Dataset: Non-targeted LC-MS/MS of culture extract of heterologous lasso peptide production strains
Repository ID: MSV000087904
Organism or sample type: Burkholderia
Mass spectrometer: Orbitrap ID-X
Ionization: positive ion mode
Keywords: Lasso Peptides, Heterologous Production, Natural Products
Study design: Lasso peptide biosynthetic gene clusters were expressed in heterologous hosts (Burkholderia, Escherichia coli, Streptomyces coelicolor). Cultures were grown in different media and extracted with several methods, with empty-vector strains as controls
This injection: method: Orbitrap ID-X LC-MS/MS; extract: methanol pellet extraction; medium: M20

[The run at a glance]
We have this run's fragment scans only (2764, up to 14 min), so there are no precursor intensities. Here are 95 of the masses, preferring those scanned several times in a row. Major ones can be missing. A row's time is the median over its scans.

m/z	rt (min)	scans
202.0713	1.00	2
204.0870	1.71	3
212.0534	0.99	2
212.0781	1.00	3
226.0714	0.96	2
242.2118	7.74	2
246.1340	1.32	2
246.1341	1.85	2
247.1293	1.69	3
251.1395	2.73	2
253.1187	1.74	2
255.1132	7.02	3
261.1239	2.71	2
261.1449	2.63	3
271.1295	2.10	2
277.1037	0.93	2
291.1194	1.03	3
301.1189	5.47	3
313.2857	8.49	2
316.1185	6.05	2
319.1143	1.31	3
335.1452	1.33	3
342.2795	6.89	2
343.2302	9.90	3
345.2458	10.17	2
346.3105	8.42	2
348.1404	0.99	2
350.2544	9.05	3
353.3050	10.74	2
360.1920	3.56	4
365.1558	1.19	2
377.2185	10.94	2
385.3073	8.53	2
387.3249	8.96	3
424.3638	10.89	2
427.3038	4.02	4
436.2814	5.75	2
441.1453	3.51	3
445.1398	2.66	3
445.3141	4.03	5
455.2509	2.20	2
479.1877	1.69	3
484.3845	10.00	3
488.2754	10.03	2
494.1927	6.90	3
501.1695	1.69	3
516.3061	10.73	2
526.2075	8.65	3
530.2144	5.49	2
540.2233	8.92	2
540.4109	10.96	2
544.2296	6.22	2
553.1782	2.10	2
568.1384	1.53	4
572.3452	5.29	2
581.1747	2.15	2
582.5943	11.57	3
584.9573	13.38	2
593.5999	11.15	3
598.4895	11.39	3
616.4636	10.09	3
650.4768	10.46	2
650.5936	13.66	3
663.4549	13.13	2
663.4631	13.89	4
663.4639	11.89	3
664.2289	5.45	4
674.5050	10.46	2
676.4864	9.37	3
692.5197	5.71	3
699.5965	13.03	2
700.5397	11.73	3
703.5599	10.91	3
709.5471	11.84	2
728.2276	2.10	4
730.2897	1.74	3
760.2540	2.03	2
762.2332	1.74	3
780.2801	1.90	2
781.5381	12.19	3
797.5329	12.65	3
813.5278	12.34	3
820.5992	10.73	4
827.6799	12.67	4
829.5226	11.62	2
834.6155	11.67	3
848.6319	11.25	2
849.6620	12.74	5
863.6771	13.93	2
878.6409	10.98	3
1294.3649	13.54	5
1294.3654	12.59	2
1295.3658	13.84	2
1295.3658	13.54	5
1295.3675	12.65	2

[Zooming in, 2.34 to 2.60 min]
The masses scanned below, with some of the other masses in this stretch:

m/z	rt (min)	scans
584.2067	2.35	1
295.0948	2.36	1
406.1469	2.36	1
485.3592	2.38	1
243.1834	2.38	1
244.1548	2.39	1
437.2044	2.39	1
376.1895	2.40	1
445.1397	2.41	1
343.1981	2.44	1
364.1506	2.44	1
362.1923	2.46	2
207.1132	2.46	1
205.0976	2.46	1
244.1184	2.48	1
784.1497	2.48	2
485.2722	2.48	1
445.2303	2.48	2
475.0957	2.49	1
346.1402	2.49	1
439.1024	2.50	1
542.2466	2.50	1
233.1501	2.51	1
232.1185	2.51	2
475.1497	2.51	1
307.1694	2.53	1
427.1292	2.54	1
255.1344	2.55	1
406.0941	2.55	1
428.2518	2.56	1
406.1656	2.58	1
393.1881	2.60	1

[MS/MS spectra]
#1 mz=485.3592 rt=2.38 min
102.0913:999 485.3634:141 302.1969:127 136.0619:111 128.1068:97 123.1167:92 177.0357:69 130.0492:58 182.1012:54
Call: [M+H]+ of C26H48N2O6, probably CC1(C)CC(OC(=O)CCC(=O)OC2CC(C)(C)N(CCO)C(C)(C)C2)CC(C)(C)N1CCO.
Assigned peaks: 102.0913 C5H12NO+ | 123.1167 C9H15+ | 128.1068 C7H14NO+ | 130.0492 C5H8NO3+ | 182.1012 C6H16NO5+ | 302.1969 C15H28NO5+ | 485.3634 precursor
Structure candidates for C26H48N2O6 [M+H]+, most likely first: CC1(C)CC(OC(=O)CCC(=O)OC2CC(C)(C)N(CCO)C(C)(C)C2)CC(C)(C)N1CCO: 0.70 | CCON1C(C)(C)CC(OC(=O)CCC(=O)OC2CC(C)(C)N(OCC)C(C)(C)C2)CC1(C)C: 0.04 | none of these: 0.26

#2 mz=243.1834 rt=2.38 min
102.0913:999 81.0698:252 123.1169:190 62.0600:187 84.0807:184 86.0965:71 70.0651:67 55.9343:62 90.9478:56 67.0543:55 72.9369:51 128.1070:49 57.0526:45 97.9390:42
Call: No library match. No formula scored well. By mass alone: 123.1169 C9H15+, 102.0913 C5H12NO+, 86.0965 C5H12N+, 84.0807 C5H10N+, 81.0698 C6H9+, 70.0651 C4H8N+, 67.0543 C5H7+, 62.0600 C2H8NO+. Often a marker: 84.0807 (lysine or pipecolate immonium); isomers are possible.

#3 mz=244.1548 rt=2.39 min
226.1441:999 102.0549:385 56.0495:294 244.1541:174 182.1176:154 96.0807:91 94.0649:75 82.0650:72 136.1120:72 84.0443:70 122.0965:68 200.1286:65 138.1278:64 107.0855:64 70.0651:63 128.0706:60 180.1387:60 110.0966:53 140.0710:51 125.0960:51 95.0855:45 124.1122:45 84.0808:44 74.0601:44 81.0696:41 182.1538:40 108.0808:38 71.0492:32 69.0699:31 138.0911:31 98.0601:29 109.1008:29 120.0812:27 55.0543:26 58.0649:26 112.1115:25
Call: Ion formula C12H22NO4+; adduct and structure open.
Assigned peaks: 56.0495 C3H6N+ | 70.0651 C4H8N+ | 74.0601 C3H8NO+ | 81.0696 C6H9+ | 82.0650 C5H8N+ | 84.0443 C4H6NO+ | 84.0808 C5H10N+ | 94.0649 C6H8N+ | 95.0855 C7H11+ | 96.0807 C6H10N+ | 102.0549 C4H8NO2+ | 107.0855 C8H11+ | 110.0966 C7H12N+ | 122.0965 C8H12N+ | 124.1122 C8H14N+ | 125.0960 C8H13O+ | 128.0706 C6H10NO2+ | 136.1120 C9H14N+ | 138.1278 C9H16N+ | 140.0710 C7H10NO2+ | 180.1387 C11H18NO+ | 182.1176 C10H16NO2+ | 182.1538 C11H20NO+ | 200.1286 C10H18NO3+ | 226.1441 C12H20NO3+ | 244.1541 precursor

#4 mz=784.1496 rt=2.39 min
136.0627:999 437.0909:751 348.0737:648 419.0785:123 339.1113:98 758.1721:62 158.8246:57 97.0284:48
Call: Ion C27H32N9O15P2+, likely [M+H]+ of C27H31N9O15P2; structure open. Likely class: Purine nucleotides.
Assigned peaks: 97.0284 C5H5O2+
Structure candidates for C27H31N9O15P2 [M+H]+, most likely first: Cc1cc2nc3c(=O)[nH]c(=O)nc-3n(CC(O)C(=O)C(O)COP(=O)(O)OP(=O)(O)OCC3OC(n4cnc5c(N)ncnc54)C(O)C3O)c2cc1C (in silico): 0.21 | none of these: 0.79

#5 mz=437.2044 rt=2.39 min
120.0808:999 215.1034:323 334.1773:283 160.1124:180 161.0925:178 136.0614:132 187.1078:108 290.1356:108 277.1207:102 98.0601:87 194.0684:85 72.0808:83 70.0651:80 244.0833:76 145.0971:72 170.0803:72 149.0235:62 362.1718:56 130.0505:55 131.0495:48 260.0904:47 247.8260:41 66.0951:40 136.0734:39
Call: Ion C20H29N4O7+, likely [M+H]+ of C20H28N4O7; structure open.
Assigned peaks: 70.0651 C4H8N+ | 72.0808 C4H10N+ | 98.0601 C5H8NO+ | 120.0808 C8H10N+ | 130.0505 C5H8NO3+ | 131.0495 C9H7O+ | 145.0971 C6H13N2O2+ | 149.0235 C8H5O3+ | 160.1124 C11H14N+ | 161.0925 C6H13N2O3+ | 170.0803 C8H12NO3+ | 187.1078 C8H15N2O3+ | 215.1034 C9H15N2O4+ | 277.1207 C17H15N3O+• | 290.1356 C11H20N3O6+ | 362.1718 C18H24N3O5+

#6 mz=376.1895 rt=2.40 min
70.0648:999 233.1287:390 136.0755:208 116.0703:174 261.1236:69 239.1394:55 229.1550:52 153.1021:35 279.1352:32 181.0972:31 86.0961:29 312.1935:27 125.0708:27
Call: Ion C16H30N3O5S+, likely [M+H]+ of C16H29N3O5S; structure open.
Assigned peaks: 70.0648 C4H8N+ | 116.0703 C5H10NO2+ | 136.0755 C8H10NO+ | 229.1550 C11H21N2O3+ | 233.1287 C13H17N2O2+ | 239.1394 C12H19N2O3+ | 261.1236 C14H17N2O3+

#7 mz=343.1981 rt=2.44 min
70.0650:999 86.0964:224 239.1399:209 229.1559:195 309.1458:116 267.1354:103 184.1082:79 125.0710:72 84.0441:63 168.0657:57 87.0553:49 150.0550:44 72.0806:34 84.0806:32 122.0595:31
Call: [M+H]+ of C15H26N4O5; a weak lead is Asn-Pro-Ile, CCC(C)C(NC(=O)C1CCCN1C(=O)C(N)CC(N)=O)C(=O)O or something close to it.
Assigned peaks: 70.0650 C4H8N+ | 84.0441 C4H6NO+ | 86.0964 C5H12N+ | 87.0553 C3H7N2O+ | 125.0710 C6H9N2O+ | 150.0550 C8H8NO2+ | 168.0657 C8H10NO3+ | 184.1082 C8H14N3O2+ | 239.1399 C12H19N2O3+
Structure candidates for C15H26N4O5 [M+H]+, most likely first: Asn-Pro-Ile, CCC(C)C(NC(=O)C1CCCN1C(=O)C(N)CC(N)=O)C(=O)O: 0.14 | Asn-Pro-Leu, CC(C)CC(NC(=O)C1CCCN1C(=O)C(N)CC(N)=O)C(=O)O: 0.08 | none of these: 0.78

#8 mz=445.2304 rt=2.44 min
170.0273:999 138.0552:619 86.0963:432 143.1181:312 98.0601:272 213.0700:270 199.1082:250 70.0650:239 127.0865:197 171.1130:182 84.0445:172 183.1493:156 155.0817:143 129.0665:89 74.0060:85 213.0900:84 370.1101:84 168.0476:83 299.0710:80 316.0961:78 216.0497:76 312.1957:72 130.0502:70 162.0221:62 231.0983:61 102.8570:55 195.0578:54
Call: Ion C19H33N4O8+, likely [M+H]+ of C19H32N4O8; structure open. A better scan would help confirm this.
Assigned peaks: 70.0650 C4H8N+ | 84.0445 C4H6NO+ | 86.0963 C5H12N+ | 98.0601 C5H8NO+ | 127.0865 C6H11N2O+ | 129.0665 C5H9N2O2+ | 130.0502 C5H8NO3+ | 138.0552 C7H8NO2+ | 143.1181 C7H15N2O+ | 155.0817 C7H11N2O2+ | 171.1130 C8H15N2O2+ | 183.1493 C10H19N2O+ | 199.1082 C9H15N2O3+ | 213.0700 C17H9+ | 216.0497 C8H10NO6+ | 231.0983 C9H15N2O5+

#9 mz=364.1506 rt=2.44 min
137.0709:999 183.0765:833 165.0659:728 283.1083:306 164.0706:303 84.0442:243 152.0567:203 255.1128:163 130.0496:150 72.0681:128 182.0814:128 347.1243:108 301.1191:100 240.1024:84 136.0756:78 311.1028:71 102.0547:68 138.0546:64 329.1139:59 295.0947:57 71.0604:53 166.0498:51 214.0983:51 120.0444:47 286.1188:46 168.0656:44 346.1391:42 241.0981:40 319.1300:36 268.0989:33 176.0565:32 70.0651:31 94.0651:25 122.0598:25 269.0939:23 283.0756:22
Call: Ion formula C17H22N3O6+; adduct and structure open.
Assigned peaks: 71.0604 C3H7N2+ | 84.0442 C4H6NO+ | 102.0547 C4H8NO2+ | 120.0444 C7H6NO+ | 130.0496 C5H8NO3+ | 136.0756 C8H10NO+ | 137.0709 C7H9N2O+ | 138.0546 C7H8NO2+ | 164.0706 C9H10NO2+ | 165.0659 C8H9N2O2+ | 166.0498 C8H8NO3+ | 168.0656 C8H10NO3+ | 182.0814 C9H12NO3+ | 183.0765 C8H11N2O3+ | 214.0983 C12H12N3O+ | 240.1024 C15H14NO2+ | 255.1128 C15H15N2O2+ | 283.1083 C16H15N2O3+ | 286.1188 C15H16N3O3+ | 301.1191 C16H17N2O4+ | 311.1028 C17H15N2O4+ | 329.1139 C17H17N2O5+ | 346.1391 C17H20N3O5+ | 347.1243 C17H19N2O6+

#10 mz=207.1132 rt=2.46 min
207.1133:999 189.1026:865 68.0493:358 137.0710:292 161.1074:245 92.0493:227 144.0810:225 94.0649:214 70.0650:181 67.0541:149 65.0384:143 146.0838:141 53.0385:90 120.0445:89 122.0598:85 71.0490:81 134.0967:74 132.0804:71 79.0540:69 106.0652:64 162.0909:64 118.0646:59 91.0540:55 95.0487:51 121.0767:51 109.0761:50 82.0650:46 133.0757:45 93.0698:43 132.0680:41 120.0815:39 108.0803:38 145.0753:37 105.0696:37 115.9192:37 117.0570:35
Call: Ion formula C11H15N2O2+; adduct and structure open.
Assigned peaks: 53.0385 C4H5+ | 65.0384 C5H5+ | 67.0541 C5H7+ | 68.0493 C4H6N+ | 70.0650 C4H8N+ | 71.0490 C4H7O+ | 79.0540 C6H7+ | 82.0650 C5H8N+ | 91.0540 C7H7+ | 92.0493 C6H6N+ | 93.0698 C7H9+ | 94.0649 C6H8N+ | 95.0487 C6H7O+ | 105.0696 C8H9+ | 106.0652 C7H8N+ | 108.0803 C7H10N+ | 109.0761 C6H9N2+ | 118.0646 C8H8N+ | 120.0445 C7H6NO+ | 120.0815 C8H10N+ | 121.0767 C7H9N2+ | 122.0598 C7H8NO+ | 132.0804 C9H10N+ | 133.0757 C8H9N2+ | 134.0967 C9H12N+ | 137.0710 C7H9N2O+ | 144.0810 C10H10N+ | 145.0753 C9H9N2+ | 146.0838 C9H10N2+• | 161.1074 C10H13N2+ | 162.0909 C10H12NO+ | 189.1026 C11H13N2O+ | 207.1133 precursor

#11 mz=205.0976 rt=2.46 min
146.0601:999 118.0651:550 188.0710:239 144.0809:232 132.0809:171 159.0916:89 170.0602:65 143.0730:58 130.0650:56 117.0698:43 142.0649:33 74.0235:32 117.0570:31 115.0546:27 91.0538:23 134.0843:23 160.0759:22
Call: Putatively Tryptophan (C11H12N2O2, [M+H]+): NC(Cc1c[nH]c2ccccc12)C(=O)O. Belongs to Organoheterocyclic compounds > Indoles and derivatives.
Assigned peaks: 74.0235 C2H4NO2+ | 91.0538 C7H7+ | 115.0546 C9H7+ | 117.0698 C9H9+ | 118.0651 C8H8N+ | 130.0650 C9H8N+ indolylmethyl (quinolinium) | 132.0809 C9H10N+ | 142.0649 C10H8N+ | 144.0809 C10H10N+ | 146.0601 C9H8NO+ | 159.0916 C10H11N2+ tryptophan immonium | 160.0759 C10H10NO+ | 170.0602 C11H8NO+ | 188.0710 C11H10NO2+

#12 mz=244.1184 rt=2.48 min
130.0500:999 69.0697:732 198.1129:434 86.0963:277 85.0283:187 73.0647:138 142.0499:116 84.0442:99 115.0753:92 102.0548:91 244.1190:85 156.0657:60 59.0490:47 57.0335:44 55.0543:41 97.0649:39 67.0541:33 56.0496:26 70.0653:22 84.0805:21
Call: Ion C11H18NO5+, likely [M+H]+ of C11H17NO5; structure open. Likely class: Carboxylic acids and derivatives.
Assigned peaks: 55.0543 C4H7+ | 57.0335 C3H5O+ | 59.0490 C3H7O+ | 69.0697 C5H9+ | 73.0647 C4H9O+ | 84.0442 C4H6NO+ | 85.0283 C4H5O2+ | 86.0963 C5H12N+ | 102.0548 C4H8NO2+ | 115.0753 C6H11O2+ | 130.0500 C5H8NO3+ | 142.0499 C6H8NO3+ | 156.0657 C7H10NO3+ | 198.1129 C10H16NO3+ | 244.1190 precursor

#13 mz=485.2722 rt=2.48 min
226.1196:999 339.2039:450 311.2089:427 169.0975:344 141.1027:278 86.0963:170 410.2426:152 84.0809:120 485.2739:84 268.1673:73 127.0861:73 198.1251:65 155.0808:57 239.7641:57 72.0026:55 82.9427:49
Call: Ion formula probably C21H37N6O7+. This ion alone may not settle the call.
Assigned peaks: 84.0809 C5H10N+ | 86.0963 C5H12N+ | 127.0861 C6H11N2O+ | 141.1027 C7H13N2O+ | 155.0808 C7H11N2O2+ | 169.0975 C8H13N2O2+ | 485.2739 precursor

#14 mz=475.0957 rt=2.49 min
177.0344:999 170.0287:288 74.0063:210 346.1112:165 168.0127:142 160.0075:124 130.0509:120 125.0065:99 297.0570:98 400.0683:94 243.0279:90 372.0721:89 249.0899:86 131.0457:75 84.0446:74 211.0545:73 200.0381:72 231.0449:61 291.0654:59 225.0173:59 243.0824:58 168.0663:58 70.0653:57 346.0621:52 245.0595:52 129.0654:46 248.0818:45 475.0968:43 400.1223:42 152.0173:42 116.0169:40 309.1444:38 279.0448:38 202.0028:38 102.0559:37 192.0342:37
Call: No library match. No formula scored well. By mass alone: 84.0446 C4H6NO+, 70.0653 C4H8N+.

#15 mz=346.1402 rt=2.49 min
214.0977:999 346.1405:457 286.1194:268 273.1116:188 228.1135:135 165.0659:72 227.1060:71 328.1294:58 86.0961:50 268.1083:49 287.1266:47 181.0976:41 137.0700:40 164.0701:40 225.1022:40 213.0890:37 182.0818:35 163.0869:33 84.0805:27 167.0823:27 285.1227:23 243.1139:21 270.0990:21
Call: Ion formula probably C17H20N3O5+.
Assigned peaks: 86.0961 C5H12N+ | 137.0700 C7H9N2O+ | 164.0701 C9H10NO2+ | 165.0659 C8H9N2O2+ | 181.0976 C9H13N2O2+ | 214.0977 C12H12N3O+ | 225.1022 C14H13N2O+ | 227.1060 C15H15O2+ | 228.1135 C13H14N3O+ | 268.1083 C15H14N3O2+ | 273.1116 C16H17O4+ | 286.1194 C15H16N3O3+ | 328.1294 C17H18N3O4+ | 346.1405 precursor

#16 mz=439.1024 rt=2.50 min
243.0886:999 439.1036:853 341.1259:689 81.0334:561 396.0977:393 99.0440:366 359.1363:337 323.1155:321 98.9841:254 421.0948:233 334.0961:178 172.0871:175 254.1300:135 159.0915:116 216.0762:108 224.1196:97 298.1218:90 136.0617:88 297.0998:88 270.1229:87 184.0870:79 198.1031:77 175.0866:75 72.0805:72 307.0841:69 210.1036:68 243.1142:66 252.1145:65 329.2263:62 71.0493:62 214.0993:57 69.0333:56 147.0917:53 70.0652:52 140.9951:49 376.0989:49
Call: Ion formula C17H20N4O8P+; adduct and structure open.
Assigned peaks: 69.0333 C4H5O+ | 70.0652 C4H8N+ | 71.0493 C4H7O+ | 72.0805 C4H10N+ | 81.0334 C5H5O+ | 98.9841 H4O4P+ | 99.0440 C5H7O2+ | 147.0917 C9H11N2+ | 159.0915 C10H11N2+ | 172.0871 C10H10N3+ | 175.0866 C10H11N2O+ | 184.0870 C11H10N3+ | 198.1031 C12H12N3+ | 216.0762 C11H10N3O2+ | 270.1229 C15H16N3O2+ | 297.0998 C13H18N2O4P+ | 307.0841 C14H16N2O4P+ | 323.1155 C15H20N2O4P+ | 334.0961 C15H17N3O4P+ | 341.1259 C17H17N4O4+ | 359.1363 C17H19N4O5+ | 439.1036 precursor

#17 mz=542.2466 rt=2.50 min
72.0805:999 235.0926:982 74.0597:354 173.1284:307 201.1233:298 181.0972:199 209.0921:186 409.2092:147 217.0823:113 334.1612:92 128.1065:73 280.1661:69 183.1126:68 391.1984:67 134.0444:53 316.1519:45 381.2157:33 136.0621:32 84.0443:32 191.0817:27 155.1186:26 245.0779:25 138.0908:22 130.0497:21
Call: Ion C23H36N5O10+, likely [M+H]+ of C23H35N5O10; structure open. A better scan would help confirm this.
Assigned peaks: 72.0805 C4H10N+ | 74.0597 C3H8NO+ | 128.1065 C7H14NO+ | 134.0444 C4H8NO4+ | 173.1284 C8H17N2O2+ | 181.0972 C9H13N2O2+ | 183.1126 C9H15N2O2+ | 201.1233 C9H17N2O3+ | 209.0921 C10H13N2O3+ | 217.0823 C8H13N2O5+ | 235.0926 C8H15N2O6+ | 280.1661 C14H22N3O3+ | 334.1612 C13H24N3O7+ | 391.1984 C19H27N4O5+

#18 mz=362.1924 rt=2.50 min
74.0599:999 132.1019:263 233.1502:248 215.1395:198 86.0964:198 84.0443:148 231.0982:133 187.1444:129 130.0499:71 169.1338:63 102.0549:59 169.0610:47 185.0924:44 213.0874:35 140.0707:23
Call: Level 3: related to the [M+H]+ ion of gamma-Glu-Thr-Gly, CC(O)C(NC(=O)CCC(N)C(=O)O)C(=O)NCC(=O)O, with +C4H8 (+56.0626 Da). So [M+H]+ of C15H27N3O7. The formula is firmer than the structure.
Assigned peaks: 74.0599 C3H8NO+ | 84.0443 C4H6NO+ | 102.0549 C4H8NO2+ | 130.0499 C5H8NO3+ | 132.1019 C6H14NO2+ | 140.0707 C7H10NO2+ | 169.0610 C7H9N2O3+ | 169.1338 C9H17N2O+ | 185.0924 C8H13N2O3+ | 213.0874 C9H13N2O4+ | 215.1395 C10H19N2O3+ | 231.0982 C9H15N2O5+ | 233.1502 C10H21N2O4+

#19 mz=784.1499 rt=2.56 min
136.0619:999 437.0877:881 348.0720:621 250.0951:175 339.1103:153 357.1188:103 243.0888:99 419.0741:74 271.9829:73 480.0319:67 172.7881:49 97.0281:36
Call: Ion C27H32N9O15P2+, likely [M+H]+ of C27H31N9O15P2; structure open. Likely class: Purine nucleotides.
Assigned peaks: 136.0619 C5H6N5+
Structure candidates for C27H31N9O15P2 [M+H]+, most likely first: Cc1cc2nc3c(=O)[nH]c(=O)nc-3n(CC(O)C(=O)C(O)COP(=O)(O)OP(=O)(O)OCC3OC(n4cnc5c(N)ncnc54)C(O)C3O)c2cc1C (in silico): 0.21 | none of these: 0.79

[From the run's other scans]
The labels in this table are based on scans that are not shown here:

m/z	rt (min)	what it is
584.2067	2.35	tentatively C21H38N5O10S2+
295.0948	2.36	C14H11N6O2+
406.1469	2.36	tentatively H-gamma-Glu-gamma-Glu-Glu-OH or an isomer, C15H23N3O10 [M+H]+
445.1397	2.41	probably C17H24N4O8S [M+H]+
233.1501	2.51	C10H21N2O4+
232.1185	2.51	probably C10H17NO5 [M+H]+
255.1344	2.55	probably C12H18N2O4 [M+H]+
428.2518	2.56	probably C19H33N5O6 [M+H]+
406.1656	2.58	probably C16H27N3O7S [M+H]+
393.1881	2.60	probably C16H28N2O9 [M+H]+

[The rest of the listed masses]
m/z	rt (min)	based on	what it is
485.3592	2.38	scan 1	likely CC1(C)CC(OC(=O)CCC(=O)OC2CC(C)(C)N(CCO)C(C)(C)C2)CC(C)(C)N1CCO, C26H48N2O6 [M+H]+, usually a lab contaminant
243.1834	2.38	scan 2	not assigned
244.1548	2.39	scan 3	C12H22NO4+
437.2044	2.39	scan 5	probably C20H28N4O7 [M+H]+
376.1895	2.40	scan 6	probably C16H29N3O5S [M+H]+
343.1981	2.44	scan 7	tentatively Asn-Pro-Ile or an isomer, C15H26N4O5 [M+H]+
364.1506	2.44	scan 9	C17H22N3O6+
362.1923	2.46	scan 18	probably C15H27N3O7 [M+H]+
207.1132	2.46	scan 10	C11H15N2O2+
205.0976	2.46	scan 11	putatively Tryptophan, C11H12N2O2 [M+H]+
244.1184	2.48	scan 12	probably C11H17NO5 [M+H]+
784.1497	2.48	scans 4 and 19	probably C27H31N9O15P2 [M+H]+
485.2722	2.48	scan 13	tentatively C21H37N6O7+
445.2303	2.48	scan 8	probably C19H32N4O8 [M+H]+
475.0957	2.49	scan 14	not assigned
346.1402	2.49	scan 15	tentatively C17H20N3O5+
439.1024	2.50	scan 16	C17H20N4O8P+
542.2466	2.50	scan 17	probably C23H35N5O10 [M+H]+
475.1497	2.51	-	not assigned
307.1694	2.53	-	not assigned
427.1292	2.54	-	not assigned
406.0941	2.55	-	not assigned